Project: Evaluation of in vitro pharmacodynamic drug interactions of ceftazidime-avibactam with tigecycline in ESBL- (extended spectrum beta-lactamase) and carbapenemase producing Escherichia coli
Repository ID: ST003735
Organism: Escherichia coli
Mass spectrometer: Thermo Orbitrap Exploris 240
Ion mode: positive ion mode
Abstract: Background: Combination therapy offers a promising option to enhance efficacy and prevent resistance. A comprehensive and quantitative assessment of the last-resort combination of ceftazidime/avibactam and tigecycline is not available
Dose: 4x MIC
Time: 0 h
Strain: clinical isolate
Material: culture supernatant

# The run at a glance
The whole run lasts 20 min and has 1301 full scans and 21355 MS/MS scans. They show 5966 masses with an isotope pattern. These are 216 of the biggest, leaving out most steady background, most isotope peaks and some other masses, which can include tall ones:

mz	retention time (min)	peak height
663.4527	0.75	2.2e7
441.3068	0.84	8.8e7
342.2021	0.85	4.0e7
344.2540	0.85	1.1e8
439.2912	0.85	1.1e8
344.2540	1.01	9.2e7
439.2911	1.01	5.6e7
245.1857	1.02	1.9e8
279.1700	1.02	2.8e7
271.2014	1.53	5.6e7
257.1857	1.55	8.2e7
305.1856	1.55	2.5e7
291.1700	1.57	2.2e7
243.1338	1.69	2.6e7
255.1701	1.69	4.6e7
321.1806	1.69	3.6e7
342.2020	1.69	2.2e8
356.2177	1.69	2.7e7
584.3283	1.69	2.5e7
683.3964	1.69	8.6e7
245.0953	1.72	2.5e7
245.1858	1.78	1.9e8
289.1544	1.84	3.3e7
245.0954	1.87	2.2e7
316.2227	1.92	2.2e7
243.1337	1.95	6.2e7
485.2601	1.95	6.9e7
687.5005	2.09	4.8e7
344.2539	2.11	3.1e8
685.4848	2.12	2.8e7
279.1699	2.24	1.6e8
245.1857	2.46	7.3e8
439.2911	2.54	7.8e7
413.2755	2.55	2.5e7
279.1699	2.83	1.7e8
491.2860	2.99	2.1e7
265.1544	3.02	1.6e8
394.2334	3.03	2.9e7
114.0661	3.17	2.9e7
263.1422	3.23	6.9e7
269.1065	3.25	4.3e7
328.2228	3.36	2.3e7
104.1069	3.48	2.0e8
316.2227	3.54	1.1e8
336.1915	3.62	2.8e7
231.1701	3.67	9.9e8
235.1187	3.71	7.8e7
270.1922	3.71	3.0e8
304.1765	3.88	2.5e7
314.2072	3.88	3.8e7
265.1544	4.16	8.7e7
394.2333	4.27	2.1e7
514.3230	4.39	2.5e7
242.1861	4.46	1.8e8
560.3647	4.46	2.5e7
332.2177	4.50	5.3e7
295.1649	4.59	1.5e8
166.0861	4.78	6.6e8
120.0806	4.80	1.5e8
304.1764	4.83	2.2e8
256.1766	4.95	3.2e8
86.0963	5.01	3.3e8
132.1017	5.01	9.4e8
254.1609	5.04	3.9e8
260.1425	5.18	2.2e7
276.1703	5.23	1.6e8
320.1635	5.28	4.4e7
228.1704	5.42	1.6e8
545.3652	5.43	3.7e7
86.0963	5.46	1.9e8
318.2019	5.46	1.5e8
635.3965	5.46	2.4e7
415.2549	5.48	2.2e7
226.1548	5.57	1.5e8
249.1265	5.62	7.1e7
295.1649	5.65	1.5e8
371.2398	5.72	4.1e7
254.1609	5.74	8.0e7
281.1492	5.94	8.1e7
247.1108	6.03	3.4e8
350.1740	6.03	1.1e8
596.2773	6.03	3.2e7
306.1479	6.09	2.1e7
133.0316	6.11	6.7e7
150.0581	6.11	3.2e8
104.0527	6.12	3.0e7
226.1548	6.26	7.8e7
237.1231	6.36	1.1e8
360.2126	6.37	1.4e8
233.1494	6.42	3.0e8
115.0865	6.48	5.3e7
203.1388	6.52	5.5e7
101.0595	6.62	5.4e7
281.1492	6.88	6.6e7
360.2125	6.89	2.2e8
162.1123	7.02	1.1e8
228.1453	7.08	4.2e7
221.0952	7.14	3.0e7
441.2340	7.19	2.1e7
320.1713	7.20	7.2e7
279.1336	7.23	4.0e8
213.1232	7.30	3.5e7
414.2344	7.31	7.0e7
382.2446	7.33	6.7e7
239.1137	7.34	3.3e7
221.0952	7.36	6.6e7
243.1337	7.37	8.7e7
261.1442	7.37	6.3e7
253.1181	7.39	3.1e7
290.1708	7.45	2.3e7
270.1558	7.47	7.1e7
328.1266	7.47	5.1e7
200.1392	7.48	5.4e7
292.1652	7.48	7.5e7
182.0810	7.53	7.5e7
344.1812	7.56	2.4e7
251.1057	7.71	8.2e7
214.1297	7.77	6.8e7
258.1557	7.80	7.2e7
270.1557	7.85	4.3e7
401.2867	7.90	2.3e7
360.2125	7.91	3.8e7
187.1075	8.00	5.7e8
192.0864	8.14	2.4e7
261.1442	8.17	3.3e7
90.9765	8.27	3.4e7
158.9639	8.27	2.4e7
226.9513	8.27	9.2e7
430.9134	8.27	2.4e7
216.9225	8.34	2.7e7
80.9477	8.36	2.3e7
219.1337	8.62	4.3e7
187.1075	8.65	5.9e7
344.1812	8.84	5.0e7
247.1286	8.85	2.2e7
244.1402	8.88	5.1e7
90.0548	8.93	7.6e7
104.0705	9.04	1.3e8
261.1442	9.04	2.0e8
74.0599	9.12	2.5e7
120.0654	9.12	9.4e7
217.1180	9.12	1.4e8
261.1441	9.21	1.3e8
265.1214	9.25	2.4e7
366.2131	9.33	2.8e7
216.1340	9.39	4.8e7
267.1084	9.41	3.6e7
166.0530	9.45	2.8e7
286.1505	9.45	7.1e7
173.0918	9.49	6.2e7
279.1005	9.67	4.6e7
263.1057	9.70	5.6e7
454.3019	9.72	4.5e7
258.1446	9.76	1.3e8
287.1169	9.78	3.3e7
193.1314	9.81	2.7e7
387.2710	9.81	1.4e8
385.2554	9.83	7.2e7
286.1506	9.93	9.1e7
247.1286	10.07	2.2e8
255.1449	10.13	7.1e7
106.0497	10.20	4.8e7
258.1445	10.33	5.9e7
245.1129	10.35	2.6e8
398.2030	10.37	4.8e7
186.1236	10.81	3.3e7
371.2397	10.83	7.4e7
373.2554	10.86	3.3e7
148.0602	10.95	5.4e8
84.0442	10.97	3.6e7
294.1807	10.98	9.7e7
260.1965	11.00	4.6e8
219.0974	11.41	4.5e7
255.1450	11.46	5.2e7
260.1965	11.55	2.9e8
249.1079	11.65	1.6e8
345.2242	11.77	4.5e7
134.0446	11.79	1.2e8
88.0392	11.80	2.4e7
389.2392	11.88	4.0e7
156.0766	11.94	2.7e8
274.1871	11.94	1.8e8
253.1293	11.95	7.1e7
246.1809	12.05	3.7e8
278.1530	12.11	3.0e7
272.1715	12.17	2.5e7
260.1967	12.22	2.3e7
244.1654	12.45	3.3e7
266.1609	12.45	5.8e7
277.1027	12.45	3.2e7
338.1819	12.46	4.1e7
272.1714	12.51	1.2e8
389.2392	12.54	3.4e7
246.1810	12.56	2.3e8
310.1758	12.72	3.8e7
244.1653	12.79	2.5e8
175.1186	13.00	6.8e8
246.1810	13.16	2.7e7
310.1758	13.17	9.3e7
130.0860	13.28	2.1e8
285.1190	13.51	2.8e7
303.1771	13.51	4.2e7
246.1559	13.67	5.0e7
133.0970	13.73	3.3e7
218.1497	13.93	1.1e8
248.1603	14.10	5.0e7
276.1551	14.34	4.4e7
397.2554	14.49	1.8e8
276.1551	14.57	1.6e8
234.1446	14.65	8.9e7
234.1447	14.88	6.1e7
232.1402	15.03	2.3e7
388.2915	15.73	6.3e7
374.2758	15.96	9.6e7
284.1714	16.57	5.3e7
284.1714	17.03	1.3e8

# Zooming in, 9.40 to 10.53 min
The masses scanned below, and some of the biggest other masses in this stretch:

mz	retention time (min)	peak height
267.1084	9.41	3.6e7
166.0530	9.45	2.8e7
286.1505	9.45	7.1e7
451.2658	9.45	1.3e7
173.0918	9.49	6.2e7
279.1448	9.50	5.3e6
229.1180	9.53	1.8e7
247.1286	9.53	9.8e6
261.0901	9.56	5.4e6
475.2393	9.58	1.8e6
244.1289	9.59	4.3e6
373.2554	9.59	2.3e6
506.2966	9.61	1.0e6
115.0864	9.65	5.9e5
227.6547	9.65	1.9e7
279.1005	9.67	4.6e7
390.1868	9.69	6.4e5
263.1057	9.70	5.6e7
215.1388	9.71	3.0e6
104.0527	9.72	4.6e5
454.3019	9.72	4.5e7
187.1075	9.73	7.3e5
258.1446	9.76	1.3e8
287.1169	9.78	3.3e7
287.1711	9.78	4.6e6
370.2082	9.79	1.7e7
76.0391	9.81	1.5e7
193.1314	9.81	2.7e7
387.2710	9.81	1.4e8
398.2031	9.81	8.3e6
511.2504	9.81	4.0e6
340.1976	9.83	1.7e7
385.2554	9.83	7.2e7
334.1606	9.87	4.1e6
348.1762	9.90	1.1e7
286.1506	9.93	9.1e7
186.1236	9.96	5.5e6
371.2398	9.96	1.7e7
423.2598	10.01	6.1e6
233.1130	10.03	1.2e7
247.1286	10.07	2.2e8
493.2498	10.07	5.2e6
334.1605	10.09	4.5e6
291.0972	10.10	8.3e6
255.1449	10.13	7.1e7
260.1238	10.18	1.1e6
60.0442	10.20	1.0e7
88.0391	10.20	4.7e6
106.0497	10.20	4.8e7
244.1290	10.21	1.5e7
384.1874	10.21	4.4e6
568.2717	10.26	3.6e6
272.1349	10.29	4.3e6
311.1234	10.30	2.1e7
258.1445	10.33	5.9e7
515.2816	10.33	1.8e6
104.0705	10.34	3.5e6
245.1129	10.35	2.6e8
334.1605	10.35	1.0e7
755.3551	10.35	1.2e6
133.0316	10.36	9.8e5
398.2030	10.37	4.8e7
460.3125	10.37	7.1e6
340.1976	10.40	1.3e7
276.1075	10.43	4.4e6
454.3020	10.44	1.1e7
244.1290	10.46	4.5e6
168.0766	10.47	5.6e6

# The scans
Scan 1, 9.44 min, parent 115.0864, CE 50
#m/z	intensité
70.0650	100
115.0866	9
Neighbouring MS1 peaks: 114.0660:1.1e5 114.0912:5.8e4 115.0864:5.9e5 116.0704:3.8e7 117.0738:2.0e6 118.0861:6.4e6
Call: The ion is C5H11N2O+.
Assigned peaks: 70.0650 C4H8N+ (CH3NO lost) | 115.0866 C5H11N2O+ (precursor)

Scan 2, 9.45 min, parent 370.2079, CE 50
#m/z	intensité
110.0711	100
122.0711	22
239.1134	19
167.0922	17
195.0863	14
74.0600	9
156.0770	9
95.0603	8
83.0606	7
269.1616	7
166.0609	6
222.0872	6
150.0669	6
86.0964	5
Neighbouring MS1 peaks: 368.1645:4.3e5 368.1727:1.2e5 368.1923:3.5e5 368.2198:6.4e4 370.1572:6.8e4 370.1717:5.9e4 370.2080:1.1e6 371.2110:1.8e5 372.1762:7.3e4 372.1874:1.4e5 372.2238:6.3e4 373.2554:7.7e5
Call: Tentatively CCC(C)C(NC(=O)C(Cc1cnc[nH]1)NC(=O)C(N)C(C)O)C(=O)O or a related isomer (C16H27N5O5, [M+H]+).
Assigned peaks: 74.0600 C3H8NO+ | 83.0606 C4H7N2+ | 86.0964 C5H12N+ | 95.0603 C5H7N2+ | 110.0711 C5H8N3+ | 122.0711 C6H8N3+ | 150.0669 C7H8N3O+ | 156.0770 C6H10N3O2+ | 166.0609 C7H8N3O2+ | 222.0872 C10H12N3O3+ | 239.1134 C10H15N4O3+

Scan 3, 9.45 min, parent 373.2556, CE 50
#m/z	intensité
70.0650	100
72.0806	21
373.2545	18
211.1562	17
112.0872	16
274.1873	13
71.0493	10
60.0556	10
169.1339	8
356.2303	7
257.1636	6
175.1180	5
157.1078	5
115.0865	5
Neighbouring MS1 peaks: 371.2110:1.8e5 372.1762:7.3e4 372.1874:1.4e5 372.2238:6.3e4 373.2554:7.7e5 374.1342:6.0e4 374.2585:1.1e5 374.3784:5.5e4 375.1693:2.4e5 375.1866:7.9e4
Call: Tentatively Arg-Val-Val, CC(C)C(NC(=O)C(NC(=O)C(N)CCCN=C(N)N)C(C)C)C(=O)O or a related isomer (C16H32N6O4, [M+H]+).
Assigned peaks: 70.0650 C4H8N+ | 71.0493 C4H7O+ | 72.0806 C4H10N+ | 112.0872 C5H10N3+ | 115.0865 C5H11N2O+ | 157.1078 C6H13N4O+ | 169.1339 C9H17N2O+ | 175.1180 C6H15N4O2+ | 274.1873 C11H24N5O3+ (C5H9NO lost) | 373.2545 C16H33N6O4+ (precursor)

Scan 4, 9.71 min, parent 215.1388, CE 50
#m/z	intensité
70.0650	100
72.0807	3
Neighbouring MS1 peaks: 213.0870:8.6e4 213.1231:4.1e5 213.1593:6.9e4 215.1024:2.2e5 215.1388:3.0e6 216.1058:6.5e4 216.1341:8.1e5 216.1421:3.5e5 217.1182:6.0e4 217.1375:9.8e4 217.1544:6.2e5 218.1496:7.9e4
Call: The ion is C10H19N2O3+.
Assigned peaks: 70.0650 C4H8N+

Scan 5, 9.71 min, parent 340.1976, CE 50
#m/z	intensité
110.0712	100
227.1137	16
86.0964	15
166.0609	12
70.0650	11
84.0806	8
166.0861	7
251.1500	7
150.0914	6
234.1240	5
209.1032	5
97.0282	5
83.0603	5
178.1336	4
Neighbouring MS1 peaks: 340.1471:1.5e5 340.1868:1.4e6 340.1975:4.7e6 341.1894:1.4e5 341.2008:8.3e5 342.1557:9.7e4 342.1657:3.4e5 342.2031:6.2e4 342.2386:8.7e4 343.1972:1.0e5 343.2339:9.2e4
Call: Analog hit: Histidinyl-Isoleucine | CCC(C)C(NC(=O)C(N)Cc1c[nH]cn1)C(=O)O | [M+H]+ | delta +71.0371 | +C3H5NO. (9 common, 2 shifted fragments) So [M+H]+ of C15H25N5O4. The formula is firmer than the structure.
Assigned peaks: 70.0650 C4H8N+ | 83.0603 C4H7N2+ | 84.0806 C5H10N+ | 86.0964 C5H12N+ | 110.0712 C5H8N3+ | 166.0609 C7H8N3O2+ | 178.1336 C10H16N3+ | 209.1032 C9H13N4O2+ | 227.1137 C9H15N4O3+ | 251.1500 C12H19N4O2+ (C3H7NO2 lost)

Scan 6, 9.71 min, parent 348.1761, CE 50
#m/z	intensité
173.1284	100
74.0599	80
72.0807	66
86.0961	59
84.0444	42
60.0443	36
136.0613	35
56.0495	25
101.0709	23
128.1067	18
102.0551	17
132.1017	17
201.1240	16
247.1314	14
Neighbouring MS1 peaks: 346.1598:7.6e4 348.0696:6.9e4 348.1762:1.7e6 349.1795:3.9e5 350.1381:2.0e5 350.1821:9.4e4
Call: Ion C14H26N3O7+, likely [M+H]+ of C14H25N3O7; structure open.
Assigned peaks: 56.0495 C3H6N+ | 60.0443 C2H6NO+ | 72.0807 C4H10N+ | 74.0599 C3H8NO+ | 84.0444 C4H6NO+ | 86.0961 C5H12N+ | 101.0709 C4H9N2O+ | 102.0551 C4H8NO2+ | 128.1067 C7H14NO+ | 132.1017 C6H14NO2+ | 136.0613 C4H10NO4+ | 173.1284 C8H17N2O2+ | 201.1240 C9H17N2O3+ | 247.1314 C13H17N3O2+•

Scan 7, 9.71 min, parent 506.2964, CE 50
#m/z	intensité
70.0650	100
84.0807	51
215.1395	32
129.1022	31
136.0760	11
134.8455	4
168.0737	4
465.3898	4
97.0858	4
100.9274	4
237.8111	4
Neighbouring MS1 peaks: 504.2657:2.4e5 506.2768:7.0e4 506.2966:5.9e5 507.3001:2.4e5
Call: Ion C25H40N5O6+, likely [M+H]+ of C25H39N5O6; structure open.
Structure candidates for C25H39N5O6 [M+H]+, most likely first: CC(C)C(NC(=O)C1CCCN1C(=O)C(Cc1ccc(O)cc1)NC(=O)C(N)CCCCN)C(=O)O (in silico) 0.10 | CC(C)C(NC(=O)C1CCCN1C(=O)C(CCCCN)NC(=O)C(N)Cc1ccc(O)cc1)C(=O)O (in silico) 0.06 | not listed 0.84
Assigned peaks: 70.0650 C4H8N+ | 84.0807 C5H10N+ | 129.1022 C6H13N2O+ | 136.0760 C8H10NO+ | 215.1395 C10H19N2O3+

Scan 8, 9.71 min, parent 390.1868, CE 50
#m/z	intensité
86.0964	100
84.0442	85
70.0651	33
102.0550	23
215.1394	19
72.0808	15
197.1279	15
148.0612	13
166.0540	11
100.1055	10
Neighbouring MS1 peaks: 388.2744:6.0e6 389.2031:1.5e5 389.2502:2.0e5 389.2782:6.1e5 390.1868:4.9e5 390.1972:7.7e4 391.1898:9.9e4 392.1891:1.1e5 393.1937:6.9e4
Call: Ion C16H28N3O8+, likely [M+H]+ of C16H27N3O8; structure open.
Structure candidates for C16H27N3O8 [M+H]+, most likely first: Leu-Glu-Glu, CC(C)CC(N)C(=O)NC(CCC(=O)O)C(=O)NC(CCC(=O)O)C(=O)O 0.12 | Ile-Glu-Glu, CCC(C)C(N)C(=O)NC(CCC(=O)O)C(=O)NC(CCC(=O)O)C(=O)O 0.10 | not listed 0.78
Assigned peaks: 70.0651 C4H8N+ | 72.0808 C4H10N+ | 84.0442 C4H6NO+ | 86.0964 C5H12N+ | 102.0550 C4H8NO2+ | 148.0612 C5H10NO4+ | 197.1279 C10H17N2O2+ | 215.1394 C10H19N2O3+

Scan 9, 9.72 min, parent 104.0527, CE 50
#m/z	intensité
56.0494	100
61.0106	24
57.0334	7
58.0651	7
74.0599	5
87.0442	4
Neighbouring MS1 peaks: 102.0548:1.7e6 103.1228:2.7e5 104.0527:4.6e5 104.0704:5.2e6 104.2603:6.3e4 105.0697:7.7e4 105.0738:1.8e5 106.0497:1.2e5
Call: The ion is C4H10NS+. May be an in-source fragment.
Assigned peaks: 56.0494 C3H6N+ (CH4S lost) | 58.0651 C3H8N+ (CH2S lost) | 61.0106 C2H5S+ (C2H5N lost)

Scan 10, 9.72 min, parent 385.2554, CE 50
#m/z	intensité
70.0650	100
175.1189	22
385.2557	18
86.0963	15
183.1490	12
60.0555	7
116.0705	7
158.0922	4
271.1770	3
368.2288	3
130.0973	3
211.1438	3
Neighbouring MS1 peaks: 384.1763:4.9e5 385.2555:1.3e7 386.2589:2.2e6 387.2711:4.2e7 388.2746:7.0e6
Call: Ion C17H33N6O4+, likely [M+H]+ of C17H32N6O4; structure open.
Structure candidates for C17H32N6O4 [M+H]+, most likely first: prolylisoleucylarginine, CCC(C)C(NC(=O)C1CCCN1)C(=O)NC(CCCN=C(N)N)C(=O)O 0.34 | Pro-Leu-Arg, CC(C)CC(NC(=O)C1CCCN1)C(=O)NC(CCCN=C(N)N)C(=O)O 0.05 | not listed 0.61
Assigned peaks: 70.0650 C4H8N+ | 86.0963 C5H12N+ | 116.0705 C5H10NO2+ | 158.0922 C6H12N3O2+ | 175.1189 C6H15N4O2+ | 183.1490 C10H19N2O+ | 385.2557 C17H33N6O4+ (precursor)

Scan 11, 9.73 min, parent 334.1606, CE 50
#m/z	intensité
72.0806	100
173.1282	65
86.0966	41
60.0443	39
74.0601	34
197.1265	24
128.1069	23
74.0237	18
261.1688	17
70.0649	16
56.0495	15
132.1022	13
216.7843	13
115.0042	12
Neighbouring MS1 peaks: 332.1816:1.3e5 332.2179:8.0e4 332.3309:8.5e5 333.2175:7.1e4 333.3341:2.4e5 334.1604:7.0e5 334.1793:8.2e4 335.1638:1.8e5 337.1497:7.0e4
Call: Ion C13H24N3O7+, likely [M+H]+ of C13H23N3O7; structure open.
Assigned peaks: 56.0495 C3H6N+ | 60.0443 C2H6NO+ | 70.0649 C4H8N+ | 72.0806 C4H10N+ | 74.0237 C2H4NO2+ | 74.0601 C3H8NO+ | 86.0966 C5H12N+ | 128.1069 C7H14NO+ | 132.1022 C6H14NO2+ | 173.1282 C8H17N2O2+

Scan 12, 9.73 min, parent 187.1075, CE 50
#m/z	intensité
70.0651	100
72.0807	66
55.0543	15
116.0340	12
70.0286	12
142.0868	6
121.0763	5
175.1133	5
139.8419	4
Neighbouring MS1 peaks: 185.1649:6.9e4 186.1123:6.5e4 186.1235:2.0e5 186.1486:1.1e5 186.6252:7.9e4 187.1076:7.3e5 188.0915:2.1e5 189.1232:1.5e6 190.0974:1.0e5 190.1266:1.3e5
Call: The ion is C8H15N2O3+. Likely class: Carboxylic acids and derivatives.
Assigned peaks: 55.0543 C4H7+ | 70.0286 C3H4NO+ | 70.0651 C4H8N+ | 72.0807 C4H10N+ | 116.0340 C4H6NO3+ (C4H9N lost) | 121.0763 C7H9N2+ | 142.0868 C7H12NO2+ (CH3NO lost)

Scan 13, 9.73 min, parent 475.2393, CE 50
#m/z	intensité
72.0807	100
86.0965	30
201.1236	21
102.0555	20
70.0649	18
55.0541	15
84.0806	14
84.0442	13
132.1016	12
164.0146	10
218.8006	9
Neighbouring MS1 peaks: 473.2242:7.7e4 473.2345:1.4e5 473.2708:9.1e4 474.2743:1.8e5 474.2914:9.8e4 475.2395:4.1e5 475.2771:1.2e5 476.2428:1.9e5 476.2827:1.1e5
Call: The ion is C20H35N4O9+.
Assigned peaks: 55.0541 C4H7+ | 70.0649 C4H8N+ | 72.0807 C4H10N+ | 84.0442 C4H6NO+ | 84.0806 C5H10N+ | 86.0965 C5H12N+ | 102.0555 C4H8NO2+ | 132.1016 C6H14NO2+ | 201.1236 C9H17N2O3+

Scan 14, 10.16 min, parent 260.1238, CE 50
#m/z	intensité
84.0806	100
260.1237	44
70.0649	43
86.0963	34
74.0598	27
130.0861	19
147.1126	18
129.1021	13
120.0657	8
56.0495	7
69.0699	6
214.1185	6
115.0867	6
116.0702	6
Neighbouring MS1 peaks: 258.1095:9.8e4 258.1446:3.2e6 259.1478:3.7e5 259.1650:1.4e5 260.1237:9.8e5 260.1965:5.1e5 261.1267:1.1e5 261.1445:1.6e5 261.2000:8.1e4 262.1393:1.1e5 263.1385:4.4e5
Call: The ion is C10H18N3O5+.
Assigned peaks: 56.0495 C3H6N+ | 69.0699 C5H9+ | 70.0649 C4H8N+ | 74.0598 C3H8NO+ | 84.0806 C5H10N+ | 86.0963 C5H12N+ | 115.0867 C5H11N2O+ | 116.0702 C5H10NO2+ | 120.0657 C4H10NO3+ | 129.1021 C6H13N2O+ | 130.0861 C6H12NO2+ | 147.1126 C6H15N2O2+ | 214.1185 C9H16N3O3+ (CH2O2 lost) | 260.1237 C10H18N3O5+ (precursor)

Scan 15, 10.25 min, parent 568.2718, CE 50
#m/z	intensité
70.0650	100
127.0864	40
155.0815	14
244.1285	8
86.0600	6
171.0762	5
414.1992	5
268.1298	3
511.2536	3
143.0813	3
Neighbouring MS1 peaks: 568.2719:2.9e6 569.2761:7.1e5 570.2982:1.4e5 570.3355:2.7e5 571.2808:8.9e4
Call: Ion C24H38N7O9+, likely [M+H]+ of C24H37N7O9; structure open. Likely class: Polypeptides.
Assigned peaks: 70.0650 C4H8N+ | 86.0600 C4H8NO+ | 127.0864 C6H11N2O+ | 155.0815 C7H11N2O2+ | 171.0762 C7H11N2O3+ | 244.1285 C10H18N3O4+

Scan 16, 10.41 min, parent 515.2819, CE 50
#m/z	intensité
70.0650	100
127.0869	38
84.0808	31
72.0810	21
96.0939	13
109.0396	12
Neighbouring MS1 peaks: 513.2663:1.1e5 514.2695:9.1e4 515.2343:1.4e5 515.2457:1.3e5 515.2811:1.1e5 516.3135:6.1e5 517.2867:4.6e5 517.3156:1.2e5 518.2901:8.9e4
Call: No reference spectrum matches. Candidate ion formulas, none certain: C33H40ClN2O+ 0.13; C32H40N2O2P+ 0.09. Fragments with one fitting formula: 127.0869 C6H11N2O+, 109.0396 C5H5N2O+, 84.0808 C5H10N+, 72.0810 C4H10N+, 70.0650 C4H8N+. The spectrum may be mixed.

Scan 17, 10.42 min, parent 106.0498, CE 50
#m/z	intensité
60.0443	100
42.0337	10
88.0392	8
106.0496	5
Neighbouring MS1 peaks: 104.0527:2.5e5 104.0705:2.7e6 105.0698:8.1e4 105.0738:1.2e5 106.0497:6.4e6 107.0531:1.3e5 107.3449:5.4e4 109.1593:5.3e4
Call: [M+H]+ of C3H7NO3, probably SERINE, NC(CO)C(=O)O.
Structure candidates for C3H7NO3 [M+H]+, most likely first: SERINE, NC(CO)C(=O)O 0.72 | not listed 0.28
Assigned peaks: 42.0337 C2H4N+ (CH2O2 + H2O lost) | 60.0443 C2H6NO+ (CH2O2 lost) | 88.0392 C3H6NO2+ (H2O lost) | 106.0496 C3H8NO3+ (precursor)

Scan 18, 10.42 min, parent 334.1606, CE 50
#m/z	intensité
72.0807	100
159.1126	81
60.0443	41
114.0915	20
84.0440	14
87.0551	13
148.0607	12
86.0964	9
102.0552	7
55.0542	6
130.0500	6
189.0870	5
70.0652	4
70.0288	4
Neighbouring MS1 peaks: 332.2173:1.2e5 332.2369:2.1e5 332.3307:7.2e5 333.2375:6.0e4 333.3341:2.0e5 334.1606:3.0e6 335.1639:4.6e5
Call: Tentatively Ser-Val-Glu, CC(C)C(NC(=O)C(N)CO)C(=O)NC(CCC(=O)O)C(=O)O or a related isomer (C13H23N3O7, [M+H]+). Likely class: Polypeptides.
Assigned peaks: 55.0542 C4H7+ | 60.0443 C2H6NO+ | 70.0288 C3H4NO+ | 70.0652 C4H8N+ | 72.0807 C4H10N+ | 84.0440 C4H6NO+ | 86.0964 C5H12N+ | 87.0551 C3H7N2O+ | 102.0552 C4H8NO2+ | 114.0915 C6H12NO+ | 130.0500 C5H8NO3+ | 148.0607 C5H10NO4+ | 159.1126 C7H15N2O2+ | 189.0870 C7H13N2O4+

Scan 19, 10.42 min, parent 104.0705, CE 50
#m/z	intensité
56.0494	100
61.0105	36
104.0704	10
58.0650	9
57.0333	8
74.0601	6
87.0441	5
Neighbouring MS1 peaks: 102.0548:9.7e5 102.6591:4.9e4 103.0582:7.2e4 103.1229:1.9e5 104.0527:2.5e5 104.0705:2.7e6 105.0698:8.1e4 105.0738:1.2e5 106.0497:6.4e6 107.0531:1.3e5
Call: Ion C4H10NO2+, likely [M+H]+ of C4H9NO2; structure open.
Structure candidates for C4H9NO2 [M+H]+, most likely first: (3-aminooxetan-3-yl)methanol, NC1(CO)COC1 0.11 | not listed 0.89
Assigned peaks: 56.0494 C3H6N+ (CH4O2 lost) | 57.0333 C3H5O+ (CH5NO lost) | 58.0650 C3H8N+ (CH2O2 lost) | 74.0601 C3H8NO+ (CH2O lost) | 87.0441 C4H7O2+ (NH3 lost) | 104.0704 C4H10NO2+ (precursor)

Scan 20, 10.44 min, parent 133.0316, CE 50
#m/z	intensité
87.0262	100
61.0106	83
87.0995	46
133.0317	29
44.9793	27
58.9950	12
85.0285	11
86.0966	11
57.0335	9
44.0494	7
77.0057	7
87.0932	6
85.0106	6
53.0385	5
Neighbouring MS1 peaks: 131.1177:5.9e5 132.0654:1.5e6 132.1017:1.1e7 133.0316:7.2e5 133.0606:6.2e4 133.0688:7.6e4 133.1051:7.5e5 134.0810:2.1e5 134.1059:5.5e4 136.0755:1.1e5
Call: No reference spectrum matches. Formula: undetermined. Mass differences fit CH2O2 to 87.0262. Fragments with one fitting formula: 85.0285 C4H5O2+, 57.0335 C3H5O+. The spectrum may be mixed.

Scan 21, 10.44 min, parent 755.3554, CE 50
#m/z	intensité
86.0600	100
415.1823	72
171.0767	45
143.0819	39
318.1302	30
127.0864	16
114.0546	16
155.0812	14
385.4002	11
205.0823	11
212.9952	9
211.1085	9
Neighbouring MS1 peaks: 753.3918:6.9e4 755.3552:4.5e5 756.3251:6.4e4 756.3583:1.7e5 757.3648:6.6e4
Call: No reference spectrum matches. Formula: undetermined. Fragments with one fitting formula: 171.0767 C7H11N2O3+, 155.0812 C7H11N2O2+, 127.0864 C6H11N2O+, 114.0546 C5H8NO2+, 86.0600 C4H8NO+.

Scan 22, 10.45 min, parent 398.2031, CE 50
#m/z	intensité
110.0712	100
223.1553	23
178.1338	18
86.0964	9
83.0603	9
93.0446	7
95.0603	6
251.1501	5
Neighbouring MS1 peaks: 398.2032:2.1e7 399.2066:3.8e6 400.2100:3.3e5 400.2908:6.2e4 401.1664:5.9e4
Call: Tentatively CCC(C)C(NC(=O)C(N)Cc1cnc[nH]1)C(=O)NC(CCC(=O)O)C(=O)O or a related isomer (C17H27N5O6, [M+H]+).
Structure candidates for C17H27N5O6 [M+H]+, most likely first: CCC(C)C(NC(=O)C(N)Cc1cnc[nH]1)C(=O)NC(CCC(=O)O)C(=O)O 0.40 | CC(C)CC(NC(=O)C(N)Cc1cnc[nH]1)C(=O)NC(CCC(=O)O)C(=O)O 0.08 | not listed 0.52
Assigned peaks: 83.0603 C4H7N2+ | 86.0964 C5H12N+ | 93.0446 C5H5N2+ | 95.0603 C5H7N2+ | 110.0712 C5H8N3+ | 178.1338 C10H16N3+ | 223.1553 C11H19N4O+ | 251.1501 C12H19N4O2+

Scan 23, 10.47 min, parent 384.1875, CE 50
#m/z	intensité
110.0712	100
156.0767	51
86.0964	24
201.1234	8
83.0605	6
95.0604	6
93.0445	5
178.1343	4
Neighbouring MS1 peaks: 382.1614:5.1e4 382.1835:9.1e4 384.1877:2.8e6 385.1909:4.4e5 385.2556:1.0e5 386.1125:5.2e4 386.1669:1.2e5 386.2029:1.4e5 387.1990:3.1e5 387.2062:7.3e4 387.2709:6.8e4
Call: Tentatively CC(C)CC(NC(=O)C(N)Cc1cnc[nH]1)C(=O)NC(CC(=O)O)C(=O)O or a related isomer (C16H25N5O6, [M+H]+).
Structure candidates for C16H25N5O6 [M+H]+, most likely first: CC(C)CC(NC(=O)C(N)Cc1cnc[nH]1)C(=O)NC(CC(=O)O)C(=O)O 0.11 | CCC(C)C(NC(=O)C(N)Cc1cnc[nH]1)C(=O)NC(CC(=O)O)C(=O)O 0.06 | not listed 0.83
Assigned peaks: 83.0605 C4H7N2+ | 86.0964 C5H12N+ | 93.0445 C5H5N2+ | 95.0604 C5H7N2+ | 110.0712 C5H8N3+ | 156.0767 C6H10N3O2+ | 201.1234 C9H17N2O3+

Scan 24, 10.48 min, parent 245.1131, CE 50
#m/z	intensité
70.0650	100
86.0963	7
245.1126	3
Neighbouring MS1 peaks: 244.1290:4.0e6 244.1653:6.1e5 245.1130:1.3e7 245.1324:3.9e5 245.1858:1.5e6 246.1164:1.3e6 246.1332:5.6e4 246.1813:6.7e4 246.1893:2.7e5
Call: Tentatively Prolylglutamic acid, O=C(O)CCC(NC(=O)C1CCCN1)C(=O)O or a related isomer (C10H16N2O5, [M+H]+).
Assigned peaks: 70.0650 C4H8N+ | 86.0963 C5H12N+ | 245.1126 C10H17N2O5+ (precursor)

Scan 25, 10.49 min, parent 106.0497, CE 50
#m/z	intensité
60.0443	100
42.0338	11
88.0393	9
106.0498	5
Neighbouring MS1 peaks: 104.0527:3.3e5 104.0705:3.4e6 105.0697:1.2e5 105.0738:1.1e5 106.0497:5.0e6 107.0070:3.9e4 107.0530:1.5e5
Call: [M+H]+ of C3H7NO3, probably SERINE, NC(CO)C(=O)O.
Structure candidates for C3H7NO3 [M+H]+, most likely first: SERINE, NC(CO)C(=O)O 0.72 | not listed 0.28
Assigned peaks: 42.0338 C2H4N+ (CH2O2 + H2O lost) | 60.0443 C2H6NO+ (CH2O2 lost) | 88.0393 C3H6NO2+ (H2O lost) | 106.0498 C3H8NO3+ (precursor)

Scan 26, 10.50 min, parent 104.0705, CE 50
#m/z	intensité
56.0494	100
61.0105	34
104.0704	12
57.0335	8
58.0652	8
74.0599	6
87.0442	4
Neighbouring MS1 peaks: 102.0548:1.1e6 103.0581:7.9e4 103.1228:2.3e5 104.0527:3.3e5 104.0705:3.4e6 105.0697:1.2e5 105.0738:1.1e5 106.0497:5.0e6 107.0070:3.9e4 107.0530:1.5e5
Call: Ion C4H10NO2+, likely [M+H]+ of C4H9NO2; structure open.
Structure candidates for C4H9NO2 [M+H]+, most likely first: (3-aminooxetan-3-yl)methanol, NC1(CO)COC1 0.11 | not listed 0.89
Assigned peaks: 56.0494 C3H6N+ (CH4O2 lost) | 57.0335 C3H5O+ (CH5NO lost) | 58.0652 C3H8N+ (CH2O2 lost) | 74.0599 C3H8NO+ (CH2O lost) | 104.0704 C4H10NO2+ (precursor)

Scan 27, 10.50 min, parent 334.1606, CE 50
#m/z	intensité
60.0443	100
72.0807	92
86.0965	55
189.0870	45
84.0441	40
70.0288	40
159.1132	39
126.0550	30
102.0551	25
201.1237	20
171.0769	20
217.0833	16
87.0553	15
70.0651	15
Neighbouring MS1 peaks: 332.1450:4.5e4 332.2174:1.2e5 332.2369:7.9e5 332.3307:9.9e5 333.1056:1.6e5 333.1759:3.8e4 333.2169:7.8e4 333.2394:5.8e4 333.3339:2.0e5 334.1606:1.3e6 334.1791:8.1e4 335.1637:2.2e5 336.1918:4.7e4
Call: Tentatively Ser-Glu-Val, CC(C)C(NC(=O)C(CCC(=O)O)NC(=O)C(N)CO)C(=O)O or a related isomer (C13H23N3O7, [M+H]+).
Assigned peaks: 60.0443 C2H6NO+ | 70.0288 C3H4NO+ | 70.0651 C4H8N+ | 72.0807 C4H10N+ | 84.0441 C4H6NO+ | 86.0965 C5H12N+ | 87.0553 C3H7N2O+ | 102.0551 C4H8NO2+ | 126.0550 C6H8NO2+ | 159.1132 C7H15N2O2+ | 171.0769 C7H11N2O3+ | 189.0870 C7H13N2O4+ | 201.1237 C9H17N2O3+

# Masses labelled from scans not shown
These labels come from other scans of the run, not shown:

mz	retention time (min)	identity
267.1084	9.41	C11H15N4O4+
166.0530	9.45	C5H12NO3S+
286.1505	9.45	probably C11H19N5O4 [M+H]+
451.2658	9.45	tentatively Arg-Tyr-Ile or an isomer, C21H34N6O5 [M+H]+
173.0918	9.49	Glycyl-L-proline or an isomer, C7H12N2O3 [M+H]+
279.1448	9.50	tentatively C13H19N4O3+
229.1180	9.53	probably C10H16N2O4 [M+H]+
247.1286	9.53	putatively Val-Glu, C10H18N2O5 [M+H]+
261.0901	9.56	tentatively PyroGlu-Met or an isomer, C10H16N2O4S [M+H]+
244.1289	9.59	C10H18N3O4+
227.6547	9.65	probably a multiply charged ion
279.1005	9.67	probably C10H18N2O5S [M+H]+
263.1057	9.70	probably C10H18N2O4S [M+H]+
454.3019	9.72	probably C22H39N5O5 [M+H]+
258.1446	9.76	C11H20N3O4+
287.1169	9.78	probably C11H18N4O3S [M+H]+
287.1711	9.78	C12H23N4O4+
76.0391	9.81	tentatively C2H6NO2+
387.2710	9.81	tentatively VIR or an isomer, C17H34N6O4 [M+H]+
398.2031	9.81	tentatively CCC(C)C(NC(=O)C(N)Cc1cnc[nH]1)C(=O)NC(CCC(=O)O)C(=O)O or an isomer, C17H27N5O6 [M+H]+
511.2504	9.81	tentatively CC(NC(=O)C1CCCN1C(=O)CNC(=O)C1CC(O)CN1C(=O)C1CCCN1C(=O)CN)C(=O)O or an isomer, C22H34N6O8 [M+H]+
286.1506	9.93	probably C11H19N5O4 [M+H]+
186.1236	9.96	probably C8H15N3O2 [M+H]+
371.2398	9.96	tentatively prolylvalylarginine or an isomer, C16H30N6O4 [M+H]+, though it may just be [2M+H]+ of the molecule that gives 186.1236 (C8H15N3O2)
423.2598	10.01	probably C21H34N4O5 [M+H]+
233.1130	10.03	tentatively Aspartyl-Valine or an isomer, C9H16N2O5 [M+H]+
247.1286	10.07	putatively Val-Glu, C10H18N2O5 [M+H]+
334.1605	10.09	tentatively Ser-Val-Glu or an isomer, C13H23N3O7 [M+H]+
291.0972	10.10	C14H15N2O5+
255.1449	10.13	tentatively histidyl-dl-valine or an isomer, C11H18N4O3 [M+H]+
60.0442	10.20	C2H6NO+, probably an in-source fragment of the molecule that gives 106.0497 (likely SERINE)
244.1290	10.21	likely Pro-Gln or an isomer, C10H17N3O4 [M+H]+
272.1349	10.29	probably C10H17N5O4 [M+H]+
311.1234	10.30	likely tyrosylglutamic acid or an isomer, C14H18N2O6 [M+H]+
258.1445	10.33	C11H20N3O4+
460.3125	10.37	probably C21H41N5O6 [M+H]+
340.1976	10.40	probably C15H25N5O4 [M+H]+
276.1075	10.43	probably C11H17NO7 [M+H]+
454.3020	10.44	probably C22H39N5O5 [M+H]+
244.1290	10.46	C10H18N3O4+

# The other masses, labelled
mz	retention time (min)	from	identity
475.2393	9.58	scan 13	C20H35N4O9+
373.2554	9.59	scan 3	tentatively Arg-Val-Val or an isomer, C16H32N6O4 [M+H]+
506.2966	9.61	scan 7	probably C25H39N5O6 [M+H]+
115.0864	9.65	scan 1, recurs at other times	C5H11N2O+ (perhaps background, or a peak's tail)
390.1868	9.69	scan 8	probably C16H27N3O8 [M+H]+
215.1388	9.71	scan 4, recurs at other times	C10H19N2O3+ (perhaps background, or a peak's tail)
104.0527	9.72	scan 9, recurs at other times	C4H10NS+ (perhaps background, or a peak's tail)
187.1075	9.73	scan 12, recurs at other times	C8H15N2O3+ (perhaps background, or a peak's tail)
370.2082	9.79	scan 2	tentatively CCC(C)C(NC(=O)C(Cc1cnc[nH]1)NC(=O)C(N)C(C)O)C(=O)O or an isomer, C16H27N5O5 [M+H]+
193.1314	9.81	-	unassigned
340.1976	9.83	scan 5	probably C15H25N5O4 [M+H]+
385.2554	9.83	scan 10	probably C17H32N6O4 [M+H]+
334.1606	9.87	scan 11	probably C13H23N3O7 [M+H]+
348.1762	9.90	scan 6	probably C14H25N3O7 [M+H]+
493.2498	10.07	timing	probably [2M+H]+ of the molecule that gives 247.1286 (putatively Val-Glu)
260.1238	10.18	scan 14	C10H18N3O5+
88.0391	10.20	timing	probably [M+H-H2O]+ of the molecule that gives 106.0497 (likely SERINE)
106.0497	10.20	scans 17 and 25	likely SERINE, C3H7NO3 [M+H]+
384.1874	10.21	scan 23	tentatively CC(C)CC(NC(=O)C(N)Cc1cnc[nH]1)C(=O)NC(CC(=O)O)C(=O)O or an isomer, C16H25N5O6 [M+H]+
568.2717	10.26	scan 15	probably C24H37N7O9 [M+H]+
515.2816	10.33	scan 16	unassigned
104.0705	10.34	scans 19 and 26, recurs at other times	probably C4H9NO2 [M+H]+ (perhaps background, or a peak's tail)
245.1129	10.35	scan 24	tentatively Prolylglutamic acid or an isomer, C10H16N2O5 [M+H]+
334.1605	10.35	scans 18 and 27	tentatively Ser-Val-Glu or an isomer, C13H23N3O7 [M+H]+
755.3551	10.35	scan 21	unassigned
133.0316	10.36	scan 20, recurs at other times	unassigned (perhaps background, or a peak's tail)
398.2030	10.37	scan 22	tentatively CCC(C)C(NC(=O)C(N)Cc1cnc[nH]1)C(=O)NC(CCC(=O)O)C(=O)O or an isomer, C17H27N5O6 [M+H]+
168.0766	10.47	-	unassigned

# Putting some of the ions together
- At 10.07 min, 2 masses probably come from one molecule, putatively Val-Glu (C10H18N2O5): 247.1286 [M+H]+ and 493.2498 [2M+H]+.
- At 10.20 min, 3 masses probably come from one molecule, likely SERINE (C3H7NO3): 106.0497 [M+H]+, 88.0391 [M+H-H2O]+ and 60.0442 fragment.